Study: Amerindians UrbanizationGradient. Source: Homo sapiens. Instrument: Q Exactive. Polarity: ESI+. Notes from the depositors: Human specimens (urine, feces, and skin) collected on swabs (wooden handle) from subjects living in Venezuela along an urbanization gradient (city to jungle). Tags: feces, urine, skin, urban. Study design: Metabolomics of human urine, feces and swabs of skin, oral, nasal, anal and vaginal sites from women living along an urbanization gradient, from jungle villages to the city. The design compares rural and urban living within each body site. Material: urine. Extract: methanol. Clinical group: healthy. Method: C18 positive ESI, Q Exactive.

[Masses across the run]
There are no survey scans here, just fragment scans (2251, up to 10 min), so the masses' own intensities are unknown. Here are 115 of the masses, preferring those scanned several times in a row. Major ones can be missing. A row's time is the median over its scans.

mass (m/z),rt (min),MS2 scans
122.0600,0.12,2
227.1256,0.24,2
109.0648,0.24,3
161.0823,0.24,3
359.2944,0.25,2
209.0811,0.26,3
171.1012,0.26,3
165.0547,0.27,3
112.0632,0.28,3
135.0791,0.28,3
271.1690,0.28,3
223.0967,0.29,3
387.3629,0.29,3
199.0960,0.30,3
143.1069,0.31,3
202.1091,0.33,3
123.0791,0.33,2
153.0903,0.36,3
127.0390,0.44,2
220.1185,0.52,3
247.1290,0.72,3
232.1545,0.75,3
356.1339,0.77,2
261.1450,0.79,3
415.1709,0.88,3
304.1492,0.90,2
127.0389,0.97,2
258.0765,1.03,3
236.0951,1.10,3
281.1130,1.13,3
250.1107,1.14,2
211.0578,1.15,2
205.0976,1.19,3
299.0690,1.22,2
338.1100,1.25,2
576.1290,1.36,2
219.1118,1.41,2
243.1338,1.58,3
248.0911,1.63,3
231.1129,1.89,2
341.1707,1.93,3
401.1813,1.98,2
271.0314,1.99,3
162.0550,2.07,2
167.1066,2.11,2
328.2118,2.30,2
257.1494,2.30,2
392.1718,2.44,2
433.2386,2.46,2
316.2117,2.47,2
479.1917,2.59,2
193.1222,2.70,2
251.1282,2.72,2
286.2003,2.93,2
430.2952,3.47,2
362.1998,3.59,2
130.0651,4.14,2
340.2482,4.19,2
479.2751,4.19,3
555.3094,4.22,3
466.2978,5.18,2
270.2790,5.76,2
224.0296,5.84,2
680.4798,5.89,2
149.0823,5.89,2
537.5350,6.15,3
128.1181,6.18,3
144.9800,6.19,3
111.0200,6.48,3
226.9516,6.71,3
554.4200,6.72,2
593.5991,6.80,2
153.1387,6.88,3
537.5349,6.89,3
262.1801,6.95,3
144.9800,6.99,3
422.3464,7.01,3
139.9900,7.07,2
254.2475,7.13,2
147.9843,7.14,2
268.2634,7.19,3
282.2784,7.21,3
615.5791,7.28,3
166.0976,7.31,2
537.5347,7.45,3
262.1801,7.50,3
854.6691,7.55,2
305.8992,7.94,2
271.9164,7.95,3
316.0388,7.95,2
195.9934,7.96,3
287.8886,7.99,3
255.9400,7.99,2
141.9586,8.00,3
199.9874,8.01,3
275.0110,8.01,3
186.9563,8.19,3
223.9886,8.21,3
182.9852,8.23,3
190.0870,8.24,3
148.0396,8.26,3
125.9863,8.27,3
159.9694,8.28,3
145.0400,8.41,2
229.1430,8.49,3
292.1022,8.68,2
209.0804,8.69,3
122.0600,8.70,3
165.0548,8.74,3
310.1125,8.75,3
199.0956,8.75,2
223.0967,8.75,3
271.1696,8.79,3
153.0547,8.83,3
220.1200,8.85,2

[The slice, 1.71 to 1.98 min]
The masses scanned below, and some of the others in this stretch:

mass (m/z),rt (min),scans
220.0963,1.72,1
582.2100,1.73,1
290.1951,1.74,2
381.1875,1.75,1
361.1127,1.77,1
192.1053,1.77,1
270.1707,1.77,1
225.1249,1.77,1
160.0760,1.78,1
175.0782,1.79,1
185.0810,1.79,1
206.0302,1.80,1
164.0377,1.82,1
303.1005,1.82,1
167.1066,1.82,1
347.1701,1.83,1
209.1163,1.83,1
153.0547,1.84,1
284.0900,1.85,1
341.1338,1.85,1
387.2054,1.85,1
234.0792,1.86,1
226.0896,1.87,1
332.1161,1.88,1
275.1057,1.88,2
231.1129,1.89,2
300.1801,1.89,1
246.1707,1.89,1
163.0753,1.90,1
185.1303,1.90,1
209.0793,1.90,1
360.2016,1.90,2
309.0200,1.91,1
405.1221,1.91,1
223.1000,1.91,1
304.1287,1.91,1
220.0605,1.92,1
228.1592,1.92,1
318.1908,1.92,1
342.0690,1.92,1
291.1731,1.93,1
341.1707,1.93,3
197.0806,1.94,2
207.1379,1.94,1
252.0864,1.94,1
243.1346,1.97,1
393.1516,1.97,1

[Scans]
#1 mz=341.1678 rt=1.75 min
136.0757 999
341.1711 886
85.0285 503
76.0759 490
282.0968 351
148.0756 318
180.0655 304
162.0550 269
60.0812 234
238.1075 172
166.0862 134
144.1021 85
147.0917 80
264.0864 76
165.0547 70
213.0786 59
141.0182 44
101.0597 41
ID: Fragments with one fitting formula: 147.0917 C9H11N2+, 144.1021 C7H14NO2+, 136.0757 C8H10NO+, 85.0285 C4H5O2+, 76.0759 C3H10NO+, 60.0812 C3H10N+. Often a marker: 136.0757 (tyrosine immonium), 85.0285 (the acylcarnitine marker); isomers are possible.

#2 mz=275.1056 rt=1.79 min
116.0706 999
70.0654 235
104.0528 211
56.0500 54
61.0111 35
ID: Ion C11H19N2O4S+, likely [M+H]+ of C11H18N2O4S; structure open. Class: Carboxylic acids and derivatives.
Fragment ions:
- 56.0500: C3H6N+
- 70.0654: C4H8N+
- 104.0528: C4H10NS+ (C7H9NO4 lost)
- 116.0706: C5H10NO2+ (C6H9NO2S lost)
Structure candidates for C11H18N2O4S [M+H]+, most likely first:
- 0.23 CSCCC(NC=O)C(=O)N1CCCC1C(=O)O (in silico)
- 0.77 other

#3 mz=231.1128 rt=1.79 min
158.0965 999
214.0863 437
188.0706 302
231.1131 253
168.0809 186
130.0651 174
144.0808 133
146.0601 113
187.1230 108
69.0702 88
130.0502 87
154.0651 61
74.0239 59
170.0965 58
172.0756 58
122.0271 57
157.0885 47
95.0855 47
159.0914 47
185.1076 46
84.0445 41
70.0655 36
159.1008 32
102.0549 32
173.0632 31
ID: Tetrahydroharman-3-carboxylic acid, C13H14N2O2, [M+H]+, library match (level 2). SMILES CC1NC(C(=O)O)Cc2c1[nH]c1ccccc21.
Fragment ions:
- 74.0239: C2H4NO2+ (C11H11N lost)
- 102.0549: C4H8NO2+ (C9H7N lost)
- 130.0651: C9H8N+ indolylmethyl (quinolinium)
- 144.0808: C10H10N+ (C3H5NO2 lost)
- 146.0601: C9H8NO+ (C4H7NO lost)
- 154.0651: C11H8N+ (C2H7NO2 lost)
- 158.0965: C11H12N+ (C2H3NO2 lost)
- 159.0914: C10H11N2+ tryptophan immonium
- 168.0809: C12H10N+ (CH5NO2 lost)
- 170.0965: C12H12N+ (CH3NO2 lost)
- 172.0756: C11H10NO+ (C2H5NO lost)
- 185.1076: C12H13N2+ (CH2O2 lost)
- 187.1230: C12H15N2+ (CO2 lost)
- 188.0706: C11H10NO2+ (C2H5N lost)
- 214.0863: C13H12NO2+ (NH3 lost)
- 231.1131: precursor

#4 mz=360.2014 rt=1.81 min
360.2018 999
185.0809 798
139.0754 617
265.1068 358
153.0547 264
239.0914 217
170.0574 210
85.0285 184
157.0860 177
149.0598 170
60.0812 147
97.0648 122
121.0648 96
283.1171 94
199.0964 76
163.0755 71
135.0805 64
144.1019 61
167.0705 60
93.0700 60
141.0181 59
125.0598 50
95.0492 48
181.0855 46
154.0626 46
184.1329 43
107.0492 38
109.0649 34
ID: Ion C17H30NO7+, likely [M+H]+ of C17H29NO7; structure open. Class: Fatty Acyls.
Fragment ions:
- 60.0812: C3H10N+
- 85.0285: C4H5O2+
- 93.0700: C7H9+
- 95.0492: C6H7O+
- 97.0648: C6H9O+
- 107.0492: C7H7O+
- 109.0649: C7H9O+
- 121.0648: C8H9O+
- 125.0598: C7H9O2+
- 135.0805: C9H11O+
- 139.0754: C8H11O2+
- 141.0181: C6H5O4+
- 144.1019: C7H14NO2+
- 149.0598: C9H9O2+
- 153.0547: C8H9O3+
- 157.0860: C8H13O3+
- 163.0755: C10H11O2+
- 167.0705: C9H11O3+ (C8H19NO4 lost)
- 170.0574: C8H10O4+•
- 181.0855: C10H13O3+ (C7H17NO4 lost)
- 184.1329: C10H18NO2+ (C7H12O5 lost)
- 185.0809: C9H13O4+ (C8H17NO3 lost)
- 199.0964: C10H15O4+ (C7H15NO3 lost)
- 265.1068: C14H17O5+
- 283.1171: C14H19O6+
- 360.2018: precursor

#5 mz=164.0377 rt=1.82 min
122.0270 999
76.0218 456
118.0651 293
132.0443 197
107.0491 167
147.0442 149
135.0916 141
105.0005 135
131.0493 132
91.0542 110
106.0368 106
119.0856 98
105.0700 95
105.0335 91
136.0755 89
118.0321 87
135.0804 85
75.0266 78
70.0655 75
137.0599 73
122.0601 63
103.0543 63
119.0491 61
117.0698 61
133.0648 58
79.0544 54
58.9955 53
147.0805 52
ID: Tentatively N-acetyl-l-cysteine, CC(=O)NC(CS)C(=O)O or a related isomer (C5H9NO3S, [M+H]+). Class: Carboxylic acids and derivatives.
Fragment ions:
- 58.9955: C2H3S+ (C3H7NO3 lost)
- 70.0655: C4H8N+ (CH2O3S lost)
- 75.0266: C3H7S+ (C2H3NO3 lost)
- 76.0218: C2H6NS+ (C3H4O3 lost)
- 105.0005: C3H5O2S+ (C2H5NO lost)
- 118.0321: C4H8NOS+ (CH2O2 lost)
- 122.0270: C3H8NO2S+ (C2H2O lost)
Structure candidates for C5H9NO3S [M+H]+, most likely first:
- 0.20 N-acetyl-l-cysteine, CC(=O)NC(CS)C(=O)O
- 0.80 other

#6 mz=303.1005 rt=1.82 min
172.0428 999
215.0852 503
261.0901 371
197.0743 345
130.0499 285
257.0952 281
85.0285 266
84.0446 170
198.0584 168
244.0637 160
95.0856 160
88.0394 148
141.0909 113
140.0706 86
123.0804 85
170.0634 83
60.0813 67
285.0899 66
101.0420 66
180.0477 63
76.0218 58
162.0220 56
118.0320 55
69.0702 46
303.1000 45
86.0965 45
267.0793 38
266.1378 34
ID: Ion C12H19N2O5S+, likely [M+H]+ of C12H18N2O5S; structure open.
Fragment ions:
- 60.0813: C3H10N+
- 69.0702: C5H9+
- 76.0218: C2H6NS+
- 84.0446: C4H6NO+
- 85.0285: C4H5O2+
- 86.0965: C5H12N+
- 88.0394: C3H6NO2+
- 95.0856: C7H11+
- 101.0420: C5H9S+
- 118.0320: C4H8NOS+ (C8H11NO4 lost)
- 123.0804: C8H11O+ (C4H8N2O4S lost)
- 130.0499: C5H8NO3+ (C7H11NO2S lost)
- 140.0706: C7H10NO2+ (C5H9NO3S lost)
- 141.0909: C8H13O2+ (C4H6N2O3S lost)
- 162.0220: C5H8NO3S+ (C7H11NO2 lost)
- 170.0634: C8H12NOS+ (C4H7NO4 lost)
- 172.0428: C7H10NO2S+ (C5H9NO3 lost)
- 180.0477: C9H10NOS+ (C3H9NO4 lost)
- 197.0743: C9H13N2OS+ (C3H6O4 lost)
- 198.0584: C9H12NO2S+ (C3H7NO3 lost)
- 215.0852: C9H15N2O2S+ (C3H4O3 lost)
- 244.0637: C10H14NO4S+ (C2H5NO lost)
- 257.0952: C11H17N2O3S+ (CH2O2 lost)
- 261.0901: C10H17N2O4S+ (C2H2O lost)
- 285.0899: C12H17N2O4S+ (H2O lost)
- 303.1000: precursor

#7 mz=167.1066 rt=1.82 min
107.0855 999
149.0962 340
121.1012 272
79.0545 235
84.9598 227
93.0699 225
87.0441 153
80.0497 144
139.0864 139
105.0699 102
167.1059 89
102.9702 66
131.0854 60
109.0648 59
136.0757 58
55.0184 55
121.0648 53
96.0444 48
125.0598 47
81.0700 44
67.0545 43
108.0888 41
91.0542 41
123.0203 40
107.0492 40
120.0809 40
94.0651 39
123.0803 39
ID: The ion is C10H15O2+.
Fragment ions:
- 55.0184: C3H3O+ (C7H12O lost)
- 67.0545: C5H7+ (C5H8O2 lost)
- 79.0545: C6H7+ (C4H8O2 lost)
- 81.0700: C6H9+ (C4H6O2 lost)
- 87.0441: C4H7O2+ (C6H8 lost)
- 91.0542: C7H7+ (C3H8O2 lost)
- 93.0699: C7H9+ (C3H6O2 lost)
- 105.0699: C8H9+ (C2H6O2 lost)
- 107.0492: C7H7O+ (C3H8O lost)
- 107.0855: C8H11+ (C2H4O2 lost)
- 109.0648: C7H9O+ (C3H6O lost)
- 121.0648: C8H9O+ (C2H6O lost)
- 121.1012: C9H13+ (CH2O2 lost)
- 125.0598: C7H9O2+ (C3H6 lost)
- 131.0854: C10H11+ (2 H2O lost)
- 149.0962: C10H13O+ (H2O lost)
- 167.1059: precursor

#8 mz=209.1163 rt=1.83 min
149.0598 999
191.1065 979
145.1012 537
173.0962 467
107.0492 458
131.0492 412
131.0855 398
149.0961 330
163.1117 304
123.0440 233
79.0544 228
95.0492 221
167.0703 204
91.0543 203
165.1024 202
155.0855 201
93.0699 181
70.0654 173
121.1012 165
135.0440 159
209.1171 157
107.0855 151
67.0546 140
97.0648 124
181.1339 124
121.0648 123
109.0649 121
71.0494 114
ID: Mass differences fit H2O to 191.1065, 2 H2O to 173.0962, C2H4O2 to 149.0961, CH2O2 + H2O to 145.1012. Fragments with one fitting formula: 165.1024 C9H13N2O+, 149.0961 C10H13O+, 145.1012 C11H13+, 131.0855 C10H11+, 123.0440 C7H7O2+, 121.1012 C9H13+, 121.0648 C8H9O+, 109.0649 C7H9O+, 107.0855 C8H11+, 107.0492 C7H7O+, 97.0648 C6H9O+, 95.0492 C6H7O+, 93.0699 C7H9+, 91.0543 C7H7+, 79.0544 C6H7+, 71.0494 C4H7O+, 70.0654 C4H8N+, 67.0546 C5H7+. Often a marker: 91.0543 (benzyl or tropylium), 70.0654 (proline immonium); isomers are possible.

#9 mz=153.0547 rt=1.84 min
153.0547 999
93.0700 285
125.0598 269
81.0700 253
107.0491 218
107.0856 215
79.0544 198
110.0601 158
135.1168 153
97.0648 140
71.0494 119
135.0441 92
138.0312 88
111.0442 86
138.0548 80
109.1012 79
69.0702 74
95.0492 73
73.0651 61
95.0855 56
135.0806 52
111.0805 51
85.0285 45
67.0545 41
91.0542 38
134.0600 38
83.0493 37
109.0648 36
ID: The ion is C8H9O3+.
Fragment ions:
- 67.0545: C5H7+ (C3H2O3 lost)
- 69.0702: C5H9+ (C3O3 lost)
- 71.0494: C4H7O+ (C4H2O2 lost)
- 79.0544: C6H7+ (C2H2O3 lost)
- 81.0700: C6H9+ (C2O3 lost)
- 83.0493: C5H7O+ (C3H2O2 lost)
- 85.0285: C4H5O2+ (C4H4O lost)
- 91.0542: C7H7+ (CH2O3 lost)
- 95.0492: C6H7O+ (C2H2O2 lost)
- 97.0648: C6H9O+ (C2O2 lost)
- 107.0491: C7H7O+ (CH2O2 lost)
- 109.0648: C7H9O+ (CO2 lost)
- 111.0442: C6H7O2+ (C2H2O lost)
- 125.0598: C7H9O2+ (CO lost)
- 135.0441: C8H7O2+ (H2O lost)
- 138.0312: C7H6O3+•
- 153.0547: precursor

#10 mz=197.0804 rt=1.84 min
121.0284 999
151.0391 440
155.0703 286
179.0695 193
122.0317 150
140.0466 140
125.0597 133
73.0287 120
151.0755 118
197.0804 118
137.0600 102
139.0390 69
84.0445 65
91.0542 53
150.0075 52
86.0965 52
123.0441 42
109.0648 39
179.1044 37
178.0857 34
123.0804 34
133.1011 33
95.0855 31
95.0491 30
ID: The ion is C10H13O4+.
Fragment ions:
- 73.0287: C3H5O2+ (C7H8O2 lost)
- 91.0542: C7H7+ (C3H6O4 lost)
- 121.0284: C7H5O2+ (C3H8O2 lost)
- 123.0441: C7H7O2+ (C3H6O2 lost)
- 125.0597: C7H9O2+ (C3H4O2 lost)
- 137.0600: C8H9O2+ (C2H4O2 lost)
- 139.0390: C7H7O3+ (C3H6O lost)
- 140.0466: C7H8O3+•
- 151.0391: C8H7O3+ (C2H6O lost)
- 151.0755: C9H11O2+ (CH2O2 lost)
- 155.0703: C8H11O3+ (C2H2O lost)
- 179.0695: C10H11O3+ (H2O lost)
- 197.0804: precursor

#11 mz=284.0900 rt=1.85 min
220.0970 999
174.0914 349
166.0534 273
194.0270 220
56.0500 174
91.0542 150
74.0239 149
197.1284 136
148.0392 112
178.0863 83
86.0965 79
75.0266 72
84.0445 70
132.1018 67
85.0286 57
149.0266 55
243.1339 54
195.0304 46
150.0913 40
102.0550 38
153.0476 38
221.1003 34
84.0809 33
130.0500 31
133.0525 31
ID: Fragments with one fitting formula: 91.0542 C7H7+, 86.0965 C5H12N+, 85.0286 C4H5O2+, 84.0445 C4H6NO+, 74.0239 C2H4NO2+, 56.0500 C3H6N+.

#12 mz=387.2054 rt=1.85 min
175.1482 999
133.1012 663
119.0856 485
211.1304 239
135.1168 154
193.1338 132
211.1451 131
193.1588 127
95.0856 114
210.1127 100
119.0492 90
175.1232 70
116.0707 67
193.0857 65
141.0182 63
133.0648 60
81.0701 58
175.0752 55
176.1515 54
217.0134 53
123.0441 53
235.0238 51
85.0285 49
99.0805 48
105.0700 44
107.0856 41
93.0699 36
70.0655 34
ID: Fragments with one fitting formula: 135.1168 C10H15+, 133.1012 C10H13+, 123.0441 C7H7O2+, 119.0856 C9H11+, 116.0707 C5H10NO2+, 95.0856 C7H11+, 81.0701 C6H9+. Candidate ion formulas, none certain: C17H31N4O4S+, score 0.09.

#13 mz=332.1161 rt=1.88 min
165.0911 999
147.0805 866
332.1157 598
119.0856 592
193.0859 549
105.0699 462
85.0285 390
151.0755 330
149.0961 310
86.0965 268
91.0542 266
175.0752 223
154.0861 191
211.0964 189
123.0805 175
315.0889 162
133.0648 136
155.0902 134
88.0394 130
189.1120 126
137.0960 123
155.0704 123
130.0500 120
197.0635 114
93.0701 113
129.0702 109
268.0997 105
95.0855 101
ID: Ion C14H22NO6S+, likely [M+H]+ of C14H21NO6S; structure open. Class: Carboxylic acids and derivatives.
Fragment ions:
- 85.0285: C4H5O2+
- 86.0965: C5H12N+
- 88.0394: C3H6NO2+
- 91.0542: C7H7+
- 93.0701: C7H9+
- 95.0855: C7H11+
- 105.0699: C8H9+
- 119.0856: C9H11+
- 123.0805: C8H11O+
- 129.0702: C10H9+
- 130.0500: C5H8NO3+
- 133.0648: C9H9O+ (C5H13NO5S lost)
- 137.0960: C9H13O+ (C5H9NO5S lost)
- 147.0805: C10H11O+ (C4H11NO5S lost)
- 149.0961: C10H13O+ (C4H9NO5S lost)
- 151.0755: C9H11O2+ (C5H11NO4S lost)
- 154.0861: C8H12NO2+ (C6H10O4S lost)
- 155.0704: C8H11O3+ (C6H11NO3S lost)
- 165.0911: C10H13O2+ (C4H9NO4S lost)
- 175.0752: C11H11O2+
- 189.1120: C9H17O4+ (C5H5NO2S lost)
- 193.0859: C11H13O3+ (C3H9NO3S lost)
- 197.0635: C10H13O2S+ (C4H9NO4 lost)
- 211.0964: C11H15O4+ (C3H7NO2S lost)
- 268.0997: C13H18NO3S+ (CH2O2 + H2O lost)
- 315.0889: C14H19O6S+ (NH3 lost)
- 332.1157: precursor

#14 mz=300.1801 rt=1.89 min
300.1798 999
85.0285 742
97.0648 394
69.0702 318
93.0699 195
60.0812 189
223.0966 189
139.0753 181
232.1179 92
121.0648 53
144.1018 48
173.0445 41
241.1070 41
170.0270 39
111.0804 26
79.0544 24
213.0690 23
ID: [M+H]+ of CAR 8:2;O, C15H25NO5 (rule-based lipid annotation).
Fragment ions:
- 60.0812: C3H10N+
- 69.0702: C5H9+
- 85.0285: C4H5O2+
- 93.0699: C7H9+
- 97.0648: C6H9O+
- 121.0648: C8H9O+ (C7H17NO4 lost)
- 139.0753: C8H11O2+ (C7H15NO3 lost)
- 144.1018: C7H14NO2+ (C8H12O3 lost)
- 173.0445: C7H9O5+ (C8H17N lost)
- 223.0966: C12H15O4+
- 232.1179: C10H18NO5+ (C5H8 lost)
- 241.1070: C12H17O5+ (C3H9N lost)
- 300.1798: precursor

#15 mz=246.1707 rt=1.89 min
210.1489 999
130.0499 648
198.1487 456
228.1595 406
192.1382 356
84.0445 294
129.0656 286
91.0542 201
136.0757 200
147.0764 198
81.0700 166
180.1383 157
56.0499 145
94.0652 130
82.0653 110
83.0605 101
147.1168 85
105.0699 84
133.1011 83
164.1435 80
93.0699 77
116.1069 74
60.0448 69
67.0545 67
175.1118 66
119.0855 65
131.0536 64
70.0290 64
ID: The ion is C12H24NO4+.
Fragment ions:
- 56.0499: C3H6N+ (C9H18O4 lost)
- 60.0448: C2H6NO+ (C10H18O3 lost)
- 67.0545: C5H7+ (C7H17NO4 lost)
- 70.0290: C3H4NO+ (C9H20O3 lost)
- 81.0700: C6H9+ (C6H15NO4 lost)
- 82.0653: C5H8N+ (C7H16O4 lost)
- 84.0445: C4H6NO+ (C8H18O3 lost)
- 91.0542: C7H7+
- 93.0699: C7H9+
- 94.0652: C6H8N+
- 105.0699: C8H9+
- 116.1069: C6H14NO+ (C6H10O3 lost)
- 119.0855: C9H11+
- 130.0499: C5H8NO3+ (C7H16O lost)
- 133.1011: C10H13+
- 147.1168: C11H15+
- 164.1435: C11H18N+
- 175.1118: C12H15O+
- 180.1383: C11H18NO+
- 192.1382: C12H18NO+ (3 H2O lost)
- 198.1487: C11H20NO2+ (CH4O2 lost)
- 210.1489: C12H20NO2+ (2 H2O lost)
- 228.1595: C12H22NO3+ (H2O lost)

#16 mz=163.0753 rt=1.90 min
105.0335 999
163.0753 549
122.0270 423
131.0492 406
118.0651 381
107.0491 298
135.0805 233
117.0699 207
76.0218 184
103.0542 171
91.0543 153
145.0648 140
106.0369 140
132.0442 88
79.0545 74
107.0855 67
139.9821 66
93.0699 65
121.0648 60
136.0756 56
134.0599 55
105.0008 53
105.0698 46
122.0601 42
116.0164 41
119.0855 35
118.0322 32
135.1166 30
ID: Ion C10H11O2+, likely [M+H]+ of C10H10O2; structure open.
Fragment ions:
- 79.0545: C6H7+ (C4H4O2 lost)
- 91.0543: C7H7+ (C3H4O2 lost)
- 93.0699: C7H9+ (C3H2O2 lost)
- 103.0542: C8H7+ (C2H4O2 lost)
- 105.0335: C7H5O+ (C3H6O lost)
- 105.0698: C8H9+ (C2H2O2 lost)
- 107.0491: C7H7O+ (C3H4O lost)
- 107.0855: C8H11+ (C2O2 lost)
- 117.0699: C9H9+ (CH2O2 lost)
- 121.0648: C8H9O+ (C2H2O lost)
- 131.0492: C9H7O+ (CH4O lost)
- 135.0805: C9H11O+ (CO lost)
- 145.0648: C10H9O+ (H2O lost)
- 163.0753: precursor
Structure candidates for C10H10O2 [M+H]+, most likely first:
- 0.25 Benzoylacetone, CC(=O)CC(=O)c1ccccc1
- 0.08 Allyl benzoate, C=CCOC(=O)c1ccccc1
- 0.05 2,3,4,8-tetrahydroazulene-1,5-dione, O=C1C=CCC2=C(CCC2=O)C1
- 0.62 other

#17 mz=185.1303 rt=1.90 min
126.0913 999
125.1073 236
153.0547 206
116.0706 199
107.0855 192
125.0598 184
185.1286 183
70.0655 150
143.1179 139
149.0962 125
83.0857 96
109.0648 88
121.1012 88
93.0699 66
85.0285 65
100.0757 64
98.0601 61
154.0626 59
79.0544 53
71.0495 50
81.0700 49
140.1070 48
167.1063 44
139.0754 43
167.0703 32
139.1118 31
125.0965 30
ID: Fragments with one fitting formula: 143.1179 C7H15N2O+, 126.0913 C7H12NO+, 125.1073 C7H13N2+, 125.0598 C7H9O2+, 121.1012 C9H13+, 116.0706 C5H10NO2+, 109.0648 C7H9O+, 107.0855 C8H11+, 100.0757 C5H10NO+, 98.0601 C5H8NO+, 93.0699 C7H9+, 85.0285 C4H5O2+, 83.0857 C6H11+, 79.0544 C6H7+, 70.0655 C4H8N+.

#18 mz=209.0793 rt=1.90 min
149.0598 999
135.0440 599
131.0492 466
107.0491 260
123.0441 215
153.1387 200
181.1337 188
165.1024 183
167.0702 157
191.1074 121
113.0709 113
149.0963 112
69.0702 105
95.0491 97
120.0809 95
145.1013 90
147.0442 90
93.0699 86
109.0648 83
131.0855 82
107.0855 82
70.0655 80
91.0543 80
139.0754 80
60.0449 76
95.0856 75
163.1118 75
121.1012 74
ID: The ion is C11H13O4+.
Fragment ions:
- 69.0702: C5H9+ (C6H4O4 lost)
- 91.0543: C7H7+ (C4H6O4 lost)
- 93.0699: C7H9+ (C4H4O4 lost)
- 95.0491: C6H7O+ (C5H6O3 lost)
- 95.0856: C7H11+ (C4H2O4 lost)
- 107.0491: C7H7O+ (C4H6O3 lost)
- 107.0855: C8H11+ (C3H2O4 lost)
- 109.0648: C7H9O+ (C4H4O3 lost)
- 121.1012: C9H13+ (C2O4 lost)
- 123.0441: C7H7O2+ (C4H6O2 lost)
- 131.0492: C9H7O+ (C2H6O3 lost)
- 131.0855: C10H11+ (CH2O4 lost)
- 135.0440: C8H7O2+ (C3H6O2 lost)
- 139.0754: C8H11O2+ (C3H2O2 lost)
- 147.0442: C9H7O2+ (C2H6O2 lost)
- 149.0598: C9H9O2+ (C2H4O2 lost)
- 167.0702: C9H11O3+ (C2H2O lost)

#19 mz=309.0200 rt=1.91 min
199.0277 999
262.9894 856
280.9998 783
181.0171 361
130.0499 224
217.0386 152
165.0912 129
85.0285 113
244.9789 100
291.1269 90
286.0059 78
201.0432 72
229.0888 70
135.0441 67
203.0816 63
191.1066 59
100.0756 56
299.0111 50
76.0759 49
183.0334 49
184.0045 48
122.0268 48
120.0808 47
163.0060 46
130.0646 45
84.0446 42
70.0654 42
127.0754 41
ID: Likely metal adduct ion.

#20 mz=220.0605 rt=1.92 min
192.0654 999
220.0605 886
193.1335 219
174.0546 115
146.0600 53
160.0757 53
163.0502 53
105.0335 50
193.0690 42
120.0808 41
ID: Ion C11H10NO4+, likely [M+H]+ of C11H9NO4; structure open. Class: Quinolines and derivatives.
Fragment ions:
- 105.0335: C7H5O+ (C4H5NO3 lost)
- 120.0808: C8H10N+ (C3O4 lost)
- 146.0600: C9H8NO+ (C2H2O3 lost)
- 174.0546: C10H8NO2+ (CH2O2 lost)
- 192.0654: C10H10NO3+ (CO lost)
- 220.0605: precursor
Structure candidates for C11H9NO4 [M+H]+, most likely first:
- 0.21 4-hydroxy-8-methoxyquinoline-2-carboxylic acid, COc1cccc2c(O)cc(C(=O)O)nc12
- 0.03 3-hydroxy-1-methyl-4-oxoquinoline-2-carboxylic acid, Cn1c(C(=O)O)c(O)c(=O)c2ccccc21
- 0.76 other

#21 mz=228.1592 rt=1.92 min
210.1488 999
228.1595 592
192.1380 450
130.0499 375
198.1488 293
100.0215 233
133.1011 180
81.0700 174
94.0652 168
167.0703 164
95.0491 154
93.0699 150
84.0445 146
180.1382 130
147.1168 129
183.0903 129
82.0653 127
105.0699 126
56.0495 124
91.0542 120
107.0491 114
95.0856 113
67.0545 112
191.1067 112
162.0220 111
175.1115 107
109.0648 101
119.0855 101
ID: The ion is C12H22NO3+.
Fragment ions:
- 56.0495: C3H6N+ (C9H16O3 lost)
- 67.0545: C5H7+ (C7H15NO3 lost)
- 81.0700: C6H9+ (C6H13NO3 lost)
- 82.0653: C5H8N+ (C7H14O3 lost)
- 84.0445: C4H6NO+ (C8H16O2 lost)
- 91.0542: C7H7+
- 93.0699: C7H9+ (C5H13NO3 lost)
- 94.0652: C6H8N+ (C6H14O3 lost)
- 95.0491: C6H7O+ (C6H15NO2 lost)
- 95.0856: C7H11+ (C5H11NO3 lost)
- 105.0699: C8H9+
- 107.0491: C7H7O+
- 109.0648: C7H9O+ (C5H13NO2 lost)
- 119.0855: C9H11+
- 130.0499: C5H8NO3+ (C7H14 lost)
- 133.1011: C10H13+
- 147.1168: C11H15+
- 175.1115: C12H15O+ (2 H2O + NH3 lost)
- 180.1382: C11H18NO+ (CH4O2 lost)
- 192.1380: C12H18NO+ (2 H2O lost)
- 198.1488: C11H20NO2+ (CH2O lost)
- 210.1488: C12H20NO2+ (H2O lost)
- 228.1595: precursor

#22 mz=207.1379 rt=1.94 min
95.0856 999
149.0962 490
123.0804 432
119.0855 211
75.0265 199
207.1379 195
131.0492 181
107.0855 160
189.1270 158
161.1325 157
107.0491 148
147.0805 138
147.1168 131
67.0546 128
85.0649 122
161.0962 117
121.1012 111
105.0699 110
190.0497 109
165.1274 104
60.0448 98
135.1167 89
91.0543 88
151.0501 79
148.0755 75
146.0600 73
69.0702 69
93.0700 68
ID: The ion is C13H19O2+.
Fragment ions:
- 67.0546: C5H7+ (C8H12O2 lost)
- 69.0702: C5H9+ (C8H10O2 lost)
- 85.0649: C5H9O+ (C8H10O lost)
- 91.0543: C7H7+ (C6H12O2 lost)
- 93.0700: C7H9+ (C6H10O2 lost)
- 95.0856: C7H11+ (C6H8O2 lost)
- 105.0699: C8H9+ (C5H10O2 lost)
- 107.0491: C7H7O+ (C6H12O lost)
- 107.0855: C8H11+ (C5H8O2 lost)
- 119.0855: C9H11+ (C4H8O2 lost)
- 121.1012: C9H13+ (C4H6O2 lost)
- 123.0804: C8H11O+ (C5H8O lost)
- 135.1167: C10H15+ (C3H4O2 lost)
- 147.0805: C10H11O+ (C3H8O lost)
- 147.1168: C11H15+ (C2H4O2 lost)
- 149.0962: C10H13O+ (C3H6O lost)
- 161.0962: C11H13O+ (C2H6O lost)
- 161.1325: C12H17+ (CH2O2 lost)
- 165.1274: C11H17O+ (C2H2O lost)
- 189.1270: C13H17O+ (H2O lost)
- 207.1379: precursor
Structure candidates for C13H18O2 [M+H]+, most likely first:
- 0.08 4-Oxo-b-ionone, CC(=O)C=CC1=C(C)C(=O)CCC1(C)C
- 0.05 3,5,5-trimethyl-4-[(E)-3-oxobut-1-enyl]cyclohex-2-en-1-one, CC(=O)C=CC1C(C)=CC(=O)CC1(C)C
- 0.87 other

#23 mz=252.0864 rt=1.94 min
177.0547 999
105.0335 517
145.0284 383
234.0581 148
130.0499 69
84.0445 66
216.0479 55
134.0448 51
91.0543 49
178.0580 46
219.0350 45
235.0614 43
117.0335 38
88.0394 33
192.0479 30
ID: The ion is C12H14NO5+.
Fragment ions:
- 84.0445: C4H6NO+ (C8H8O4 lost)
- 91.0543: C7H7+ (C5H7NO5 lost)
- 105.0335: C7H5O+ (C5H9NO4 lost)
- 130.0499: C5H8NO3+ (C7H6O2 lost)
- 134.0448: C4H8NO4+ (C8H6O lost)
- 145.0284: C9H5O2+ (C3H9NO3 lost)
- 177.0547: C10H9O3+ (C2H5NO2 lost)

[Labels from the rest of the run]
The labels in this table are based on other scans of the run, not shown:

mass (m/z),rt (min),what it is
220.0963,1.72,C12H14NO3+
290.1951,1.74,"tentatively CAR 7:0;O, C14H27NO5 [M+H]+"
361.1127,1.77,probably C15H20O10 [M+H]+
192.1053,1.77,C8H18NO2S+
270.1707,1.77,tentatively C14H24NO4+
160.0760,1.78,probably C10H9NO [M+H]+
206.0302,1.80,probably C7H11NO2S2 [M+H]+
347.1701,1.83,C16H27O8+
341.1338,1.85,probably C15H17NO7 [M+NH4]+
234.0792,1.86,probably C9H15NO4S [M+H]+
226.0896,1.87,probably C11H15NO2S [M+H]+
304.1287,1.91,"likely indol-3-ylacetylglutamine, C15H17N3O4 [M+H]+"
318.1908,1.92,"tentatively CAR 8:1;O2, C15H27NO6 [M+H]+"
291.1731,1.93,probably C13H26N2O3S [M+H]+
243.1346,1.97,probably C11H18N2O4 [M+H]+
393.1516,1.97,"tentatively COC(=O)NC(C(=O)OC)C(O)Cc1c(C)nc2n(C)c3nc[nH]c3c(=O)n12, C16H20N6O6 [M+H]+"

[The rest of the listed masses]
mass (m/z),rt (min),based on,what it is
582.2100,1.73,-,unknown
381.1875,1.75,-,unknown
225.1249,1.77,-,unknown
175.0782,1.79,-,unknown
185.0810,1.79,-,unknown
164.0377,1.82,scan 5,"tentatively N-acetyl-l-cysteine or an isomer, C5H9NO3S [M+H]+"
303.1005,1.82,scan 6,probably C12H18N2O5S [M+H]+
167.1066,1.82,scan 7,C10H15O2+
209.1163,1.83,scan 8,unknown
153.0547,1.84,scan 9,C8H9O3+
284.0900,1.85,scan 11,unknown
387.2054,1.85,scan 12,unknown
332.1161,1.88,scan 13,probably C14H21NO6S [M+H]+
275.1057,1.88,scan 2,probably C11H18N2O4S [M+H]+
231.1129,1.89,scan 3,"putatively Tetrahydroharman-3-carboxylic acid, C13H14N2O2 [M+H]+"
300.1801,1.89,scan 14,"CAR 8:2;O, C15H25NO5 [M+H]+"
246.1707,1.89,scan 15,C12H24NO4+
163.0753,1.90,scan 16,probably C10H10O2 [M+H]+
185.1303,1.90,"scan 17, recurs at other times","unknown (perhaps background, or a peak's tail)"
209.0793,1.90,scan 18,C11H13O4+
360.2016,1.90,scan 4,probably C17H29NO7 [M+H]+
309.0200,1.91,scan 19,probably a metal adduct ion
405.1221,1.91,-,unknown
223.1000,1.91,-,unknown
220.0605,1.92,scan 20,probably C11H9NO4 [M+H]+
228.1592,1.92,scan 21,C12H22NO3+
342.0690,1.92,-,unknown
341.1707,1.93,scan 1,unknown
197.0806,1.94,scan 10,C10H13O4+
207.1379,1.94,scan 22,C13H19O2+
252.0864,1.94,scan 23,C12H14NO5+